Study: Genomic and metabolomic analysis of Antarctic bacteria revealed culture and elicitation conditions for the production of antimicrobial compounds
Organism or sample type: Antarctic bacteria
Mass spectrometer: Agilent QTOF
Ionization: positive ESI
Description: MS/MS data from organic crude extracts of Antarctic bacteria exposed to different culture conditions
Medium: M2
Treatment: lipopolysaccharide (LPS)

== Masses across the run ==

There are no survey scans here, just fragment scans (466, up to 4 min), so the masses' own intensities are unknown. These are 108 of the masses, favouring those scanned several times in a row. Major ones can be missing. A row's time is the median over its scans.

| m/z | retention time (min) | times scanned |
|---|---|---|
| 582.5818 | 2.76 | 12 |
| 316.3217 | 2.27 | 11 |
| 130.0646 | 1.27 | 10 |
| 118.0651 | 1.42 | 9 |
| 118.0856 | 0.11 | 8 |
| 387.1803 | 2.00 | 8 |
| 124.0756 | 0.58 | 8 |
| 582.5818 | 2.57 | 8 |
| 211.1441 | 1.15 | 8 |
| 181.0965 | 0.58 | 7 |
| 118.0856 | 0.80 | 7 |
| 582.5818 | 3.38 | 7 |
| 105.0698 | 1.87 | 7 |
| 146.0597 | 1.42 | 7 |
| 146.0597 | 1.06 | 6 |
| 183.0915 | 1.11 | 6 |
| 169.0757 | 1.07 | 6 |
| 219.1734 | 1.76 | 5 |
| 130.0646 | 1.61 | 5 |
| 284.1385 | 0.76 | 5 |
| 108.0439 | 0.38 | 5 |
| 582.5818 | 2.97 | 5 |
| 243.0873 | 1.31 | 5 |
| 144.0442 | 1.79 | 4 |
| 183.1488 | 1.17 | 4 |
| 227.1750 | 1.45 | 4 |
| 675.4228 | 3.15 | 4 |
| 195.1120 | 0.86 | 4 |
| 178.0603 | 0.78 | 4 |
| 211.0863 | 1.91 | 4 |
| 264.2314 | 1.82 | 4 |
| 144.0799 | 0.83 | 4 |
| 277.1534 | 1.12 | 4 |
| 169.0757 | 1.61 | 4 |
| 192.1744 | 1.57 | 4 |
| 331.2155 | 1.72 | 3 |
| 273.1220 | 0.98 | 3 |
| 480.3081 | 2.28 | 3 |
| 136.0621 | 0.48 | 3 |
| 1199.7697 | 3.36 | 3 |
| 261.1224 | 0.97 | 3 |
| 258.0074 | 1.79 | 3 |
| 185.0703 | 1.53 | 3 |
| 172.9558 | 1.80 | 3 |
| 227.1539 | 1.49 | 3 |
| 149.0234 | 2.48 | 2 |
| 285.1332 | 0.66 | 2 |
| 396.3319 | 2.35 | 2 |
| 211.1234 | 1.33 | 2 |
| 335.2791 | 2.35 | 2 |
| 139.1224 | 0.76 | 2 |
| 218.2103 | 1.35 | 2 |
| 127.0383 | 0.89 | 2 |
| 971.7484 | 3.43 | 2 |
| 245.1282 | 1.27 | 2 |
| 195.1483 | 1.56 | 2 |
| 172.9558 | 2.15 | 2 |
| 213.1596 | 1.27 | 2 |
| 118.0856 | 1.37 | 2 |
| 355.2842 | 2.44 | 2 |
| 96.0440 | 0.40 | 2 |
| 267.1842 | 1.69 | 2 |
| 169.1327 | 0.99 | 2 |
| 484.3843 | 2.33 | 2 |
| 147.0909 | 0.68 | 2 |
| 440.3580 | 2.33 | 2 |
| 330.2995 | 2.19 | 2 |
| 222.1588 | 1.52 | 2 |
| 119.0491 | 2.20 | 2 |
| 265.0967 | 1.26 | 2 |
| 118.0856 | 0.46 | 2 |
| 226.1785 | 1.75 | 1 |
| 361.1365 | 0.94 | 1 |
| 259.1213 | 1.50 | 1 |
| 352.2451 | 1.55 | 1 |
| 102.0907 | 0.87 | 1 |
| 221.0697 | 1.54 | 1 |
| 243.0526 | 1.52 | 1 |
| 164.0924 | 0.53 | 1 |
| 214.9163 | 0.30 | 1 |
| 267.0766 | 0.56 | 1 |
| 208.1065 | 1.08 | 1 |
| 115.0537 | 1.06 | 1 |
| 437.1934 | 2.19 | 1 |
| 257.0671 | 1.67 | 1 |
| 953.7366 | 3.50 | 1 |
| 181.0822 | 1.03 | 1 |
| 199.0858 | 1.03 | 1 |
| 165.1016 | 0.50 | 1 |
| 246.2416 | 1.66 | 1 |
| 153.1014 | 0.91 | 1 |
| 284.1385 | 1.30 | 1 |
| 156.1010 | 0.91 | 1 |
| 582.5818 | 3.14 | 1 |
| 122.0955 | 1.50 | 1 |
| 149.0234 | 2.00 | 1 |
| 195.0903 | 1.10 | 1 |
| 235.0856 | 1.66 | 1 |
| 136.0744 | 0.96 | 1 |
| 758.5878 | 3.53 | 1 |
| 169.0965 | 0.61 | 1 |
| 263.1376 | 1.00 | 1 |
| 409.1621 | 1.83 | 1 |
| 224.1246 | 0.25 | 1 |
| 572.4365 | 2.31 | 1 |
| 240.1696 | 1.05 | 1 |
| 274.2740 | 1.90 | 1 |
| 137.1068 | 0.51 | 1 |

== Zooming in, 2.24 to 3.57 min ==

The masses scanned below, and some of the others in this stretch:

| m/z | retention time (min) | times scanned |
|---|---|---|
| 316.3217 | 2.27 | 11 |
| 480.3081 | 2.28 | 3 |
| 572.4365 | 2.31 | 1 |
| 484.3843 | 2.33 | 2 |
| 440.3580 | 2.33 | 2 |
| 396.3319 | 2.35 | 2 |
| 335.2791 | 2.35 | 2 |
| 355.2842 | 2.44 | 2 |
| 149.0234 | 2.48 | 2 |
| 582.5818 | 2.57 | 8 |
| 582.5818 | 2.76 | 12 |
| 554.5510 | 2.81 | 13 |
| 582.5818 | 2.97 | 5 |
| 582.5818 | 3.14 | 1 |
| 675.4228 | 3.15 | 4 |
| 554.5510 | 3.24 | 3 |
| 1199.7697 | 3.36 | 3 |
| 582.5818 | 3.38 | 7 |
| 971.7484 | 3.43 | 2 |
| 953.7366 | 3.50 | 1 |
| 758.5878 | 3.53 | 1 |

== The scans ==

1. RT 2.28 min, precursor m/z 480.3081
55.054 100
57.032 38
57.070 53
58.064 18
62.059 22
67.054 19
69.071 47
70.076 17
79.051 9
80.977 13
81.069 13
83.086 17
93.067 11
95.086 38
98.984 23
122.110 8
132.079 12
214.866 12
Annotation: Likely the lipid LPE 18:1 (C23H46NO7P, [M+H]+).
Peak assignments:
  55.054 = C4H7+
  57.032 = C3H5O+
  57.070 = C4H9+
  58.064 = C3H8N+
  62.059 = C2H8NO+
  67.054 = C5H7+
  69.071 = C5H9+
  81.069 = C6H9+
  83.086 = C6H11+
  95.086 = C7H11+
  98.984 = H4O4P+
  132.079 = C9H10N+

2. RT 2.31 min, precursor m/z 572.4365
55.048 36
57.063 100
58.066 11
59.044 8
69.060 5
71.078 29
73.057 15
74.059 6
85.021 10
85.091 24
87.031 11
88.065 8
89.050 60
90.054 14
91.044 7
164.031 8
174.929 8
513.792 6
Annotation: Ion formula probably C28H62NO10+. A better scan would help confirm this. Much of the strong signal is not assigned to this ion.

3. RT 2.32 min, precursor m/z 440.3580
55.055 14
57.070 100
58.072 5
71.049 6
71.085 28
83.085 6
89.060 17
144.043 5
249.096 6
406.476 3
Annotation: Ion C22H50NO7+, likely [M+NH4]+ of C22H46O7; structure open.
Ranked candidates for C22H46O7 [M+NH4]+:
  CCCCCCCCCCOCCOCCOCCOCCOCCOCCO, p=0.50
  none of these, p=0.50
Peak assignments:
  55.055 = C4H7+
  57.070 = C4H9+
  71.049 = C4H7O+
  71.085 = C5H11+
  83.085 = C6H11+
  89.060 = C4H9O2+

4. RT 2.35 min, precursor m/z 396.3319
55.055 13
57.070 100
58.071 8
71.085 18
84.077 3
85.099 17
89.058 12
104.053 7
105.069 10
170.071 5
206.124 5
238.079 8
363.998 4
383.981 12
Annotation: Ion formula probably C20H46NO6+.
Ranked candidates for C20H42O6 [M+NH4]+:
  2-[2-[2-[2-(2-decoxyethoxy)ethoxy]ethoxy]ethoxy]ethanol, CCCCCCCCCCOCCOCCOCCOCCOCCO, p=0.16
  CCCCC(CC)CCCOCCOCCOCCOCCOCCO, p=0.06
  CCCCCCC(C)CCOCCOCCOCCOCCOCCO, p=0.04
  none of these, p=0.74
Peak assignments:
  55.055 = C4H7+
  57.070 = C4H9+
  71.085 = C5H11+
  89.058 = C4H9O2+
  105.069 = C8H9+

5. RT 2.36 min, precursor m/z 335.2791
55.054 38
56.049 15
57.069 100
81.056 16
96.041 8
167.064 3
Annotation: Ion C18H39O5+, likely [M+H]+ of C18H38O5; structure open. Likely class: Organooxygen compounds. A better scan would help confirm this.
Ranked candidates for C18H38O5 [M+H]+:
  2-[2-[2-(2-decoxyethoxy)ethoxy]ethoxy]ethanol, CCCCCCCCCCOCCOCCOCCOCCO, p=0.42
  2-[2-[2-[2-(3-methylnonoxy)ethoxy]ethoxy]ethoxy]ethanol, CCCCCCC(C)CCOCCOCCOCCOCCO, p=0.05
  none of these, p=0.53
Peak assignments:
  55.054 = C4H7+
  57.069 = C4H9+

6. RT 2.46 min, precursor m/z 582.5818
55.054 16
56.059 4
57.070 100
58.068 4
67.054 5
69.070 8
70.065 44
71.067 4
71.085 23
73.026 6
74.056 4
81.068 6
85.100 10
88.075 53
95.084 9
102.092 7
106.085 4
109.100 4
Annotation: Candidate ion formulas, none certain: C37H76NO3+ 0.69. If right, neutral C37H75NO3, [M+H]+. Under C37H76NO3+: fragments: 109.100 C8H13+, 102.092 C5H12NO+, 95.084 C7H11+, 88.075 C4H10NO+, 85.100 C6H13+, 81.068 C6H9+, 71.085 C5H11+, 70.065 C4H8N+, 69.070 C5H9+, 67.054 C5H7+, 57.070 C4H9+, 55.054 C4H7+.

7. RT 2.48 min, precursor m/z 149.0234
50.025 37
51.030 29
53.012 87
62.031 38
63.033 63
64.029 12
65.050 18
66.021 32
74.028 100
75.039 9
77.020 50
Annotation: Ion formula probably C8H5O3+. Much of the strong signal is not assigned to this ion.

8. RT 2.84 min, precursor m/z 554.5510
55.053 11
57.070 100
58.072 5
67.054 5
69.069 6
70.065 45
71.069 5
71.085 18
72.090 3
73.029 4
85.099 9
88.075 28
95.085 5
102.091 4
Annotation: Ion formula probably C35H72NO3+.
Peak assignments:
  55.053 = C4H7+
  57.070 = C4H9+
  67.054 = C5H7+
  69.069 = C5H9+
  71.085 = C5H11+
  73.029 = C3H5O2+
  85.099 = C6H13+
  95.085 = C7H11+

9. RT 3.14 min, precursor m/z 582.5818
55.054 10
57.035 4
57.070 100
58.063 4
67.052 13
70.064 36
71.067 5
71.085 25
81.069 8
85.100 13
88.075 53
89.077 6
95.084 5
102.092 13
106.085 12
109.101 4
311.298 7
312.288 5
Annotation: Candidate ion formulas, none certain: C37H76NO3+ 0.62. If right, neutral C37H75NO3, [M+H]+. Under C37H76NO3+: peaks explained: 312.288 C19H38NO2+, 109.101 C8H13+, 106.085 C4H12NO2+, 102.092 C5H12NO+, 95.084 C7H11+, 88.075 C4H10NO+, 85.100 C6H13+, 81.069 C6H9+, 71.085 C5H11+, 70.064 C4H8N+, 57.070 C4H9+, 55.054 C4H7+.

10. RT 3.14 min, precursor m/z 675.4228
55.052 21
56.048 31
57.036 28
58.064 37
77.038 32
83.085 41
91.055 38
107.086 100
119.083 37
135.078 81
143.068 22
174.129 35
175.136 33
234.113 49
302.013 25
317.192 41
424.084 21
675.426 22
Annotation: Fragments with one fitting formula: 107.086 C8H11+, 83.085 C6H11+, 58.064 C3H8N+, 56.048 C3H6N+, 55.052 C4H7+.

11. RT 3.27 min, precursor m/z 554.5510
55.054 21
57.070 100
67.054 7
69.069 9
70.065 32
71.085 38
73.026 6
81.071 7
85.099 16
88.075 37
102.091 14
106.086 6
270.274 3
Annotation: Ion formula probably C35H72NO3+.
Peak assignments:
  55.054 = C4H7+
  57.070 = C4H9+
  67.054 = C5H7+
  69.069 = C5H9+
  71.085 = C5H11+
  81.071 = C6H9+

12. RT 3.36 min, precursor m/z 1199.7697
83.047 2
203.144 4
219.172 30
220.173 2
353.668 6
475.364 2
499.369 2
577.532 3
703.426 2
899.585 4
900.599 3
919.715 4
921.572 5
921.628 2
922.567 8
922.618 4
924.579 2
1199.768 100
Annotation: [M+Na]+ of C73H108O12, probably Antioxidant 1010, CC(C)(C)c1cc(CCC(=O)OCC(COC(=O)CCc2cc(C(C)(C)C)c(O)c(C(C)(C)C)c2)(COC(=O)CCc2cc(C(C)(C)C)c(O)c(C(C)(C)C)c2)COC(=O)CCc2cc(C(C)(C)C)c(O)c(C(C)(C)C)c2)cc(C(C)(C)C)c1O. Likely class: Carboxylic acids and derivatives. A better scan would help confirm this.
Ranked candidates for C73H108O12 [M+Na]+:
  Antioxidant 1010, CC(C)(C)c1cc(CCC(=O)OCC(COC(=O)CCc2cc(C(C)(C)C)c(O)c(C(C)(C)C)c2)(COC(=O)CCc2cc(C(C)(C)C)c(O)c(C(C)(C)C)c2)COC(=O)CCc2cc(C(C)(C)C)c(O)c(C(C)(C)C)c2)cc(C(C)(C)C)c1O, p=0.86
  none of these, p=0.14
Peak assignments:
  83.047 = C3H8NaO+
  203.144 = C14H19O+
  475.364 = C26H51O7+
  499.369 = C30H52NaO4+
  703.426 = C45H60NaO5+
  1199.768 = C73H108NaO12+ precursor

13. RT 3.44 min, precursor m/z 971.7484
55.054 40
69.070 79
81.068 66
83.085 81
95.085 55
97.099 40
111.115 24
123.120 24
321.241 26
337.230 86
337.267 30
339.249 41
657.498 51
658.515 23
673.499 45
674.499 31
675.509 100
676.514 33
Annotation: Ion formula probably C57H104NaO10+.
Peak assignments:
  55.054 = C4H7+
  69.070 = C5H9+
  83.085 = C6H11+
  95.085 = C7H11+
  111.115 = C8H15+
  337.267 = C19H38NaO3+

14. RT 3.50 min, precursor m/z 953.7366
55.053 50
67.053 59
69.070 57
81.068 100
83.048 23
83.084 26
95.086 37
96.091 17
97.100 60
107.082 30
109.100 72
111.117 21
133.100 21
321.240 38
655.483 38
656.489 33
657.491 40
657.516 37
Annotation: Ion formula probably C57H102NaO9+. This ion alone may not settle the call.
Peak assignments:
  55.053 = C4H7+
  67.053 = C5H7+
  69.070 = C5H9+
  83.084 = C6H11+
  95.086 = C7H11+
  97.100 = C7H13+
  111.117 = C8H15+
  133.100 = C10H13+
  655.483 = C39H68NaO6+

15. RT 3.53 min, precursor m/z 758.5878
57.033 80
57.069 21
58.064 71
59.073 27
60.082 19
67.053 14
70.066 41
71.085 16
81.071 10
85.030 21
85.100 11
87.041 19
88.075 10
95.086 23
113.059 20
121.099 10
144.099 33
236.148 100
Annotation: Fragments with one fitting formula: 95.086 C7H11+, 88.075 C4H10NO+, 85.100 C6H13+, 85.030 C4H5O2+, 71.085 C5H11+, 70.066 C4H8N+, 60.082 C3H10N+, 58.064 C3H8N+, 57.069 C4H9+, 57.033 C3H5O+. Often a marker: 85.030 (the acylcarnitine marker), 70.066 (proline immonium); isomers are possible.

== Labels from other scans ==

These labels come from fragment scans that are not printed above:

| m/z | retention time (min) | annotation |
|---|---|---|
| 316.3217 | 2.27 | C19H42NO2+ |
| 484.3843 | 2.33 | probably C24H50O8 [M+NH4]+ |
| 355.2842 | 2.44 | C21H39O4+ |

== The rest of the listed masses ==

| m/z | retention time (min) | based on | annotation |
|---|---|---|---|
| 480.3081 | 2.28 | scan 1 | likely LPE 18:1, C23H46NO7P [M+H]+ |
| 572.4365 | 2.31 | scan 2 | tentatively C28H62NO10+ (the spectrum may be mixed) |
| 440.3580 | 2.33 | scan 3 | probably C22H46O7 [M+NH4]+ |
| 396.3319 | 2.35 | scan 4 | tentatively C20H46NO6+ |
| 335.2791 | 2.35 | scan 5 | probably C18H38O5 [M+H]+ |
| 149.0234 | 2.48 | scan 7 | tentatively C8H5O3+ (the spectrum may be mixed) |
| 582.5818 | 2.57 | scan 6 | unknown |
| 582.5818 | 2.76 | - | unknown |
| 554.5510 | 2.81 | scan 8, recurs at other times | tentatively C35H72NO3+ (perhaps background, or a peak's tail) |
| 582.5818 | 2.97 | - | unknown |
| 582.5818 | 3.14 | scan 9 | unknown |
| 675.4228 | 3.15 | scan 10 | unknown |
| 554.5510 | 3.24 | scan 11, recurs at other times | tentatively C35H72NO3+ (perhaps background, or a peak's tail) |
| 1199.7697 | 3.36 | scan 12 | likely Antioxidant 1010, C73H108O12 [M+Na]+, usually a lab contaminant |
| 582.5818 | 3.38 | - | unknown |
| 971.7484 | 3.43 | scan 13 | tentatively C57H104NaO10+ |
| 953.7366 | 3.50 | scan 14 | tentatively C57H102NaO9+ |
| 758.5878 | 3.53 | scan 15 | unknown |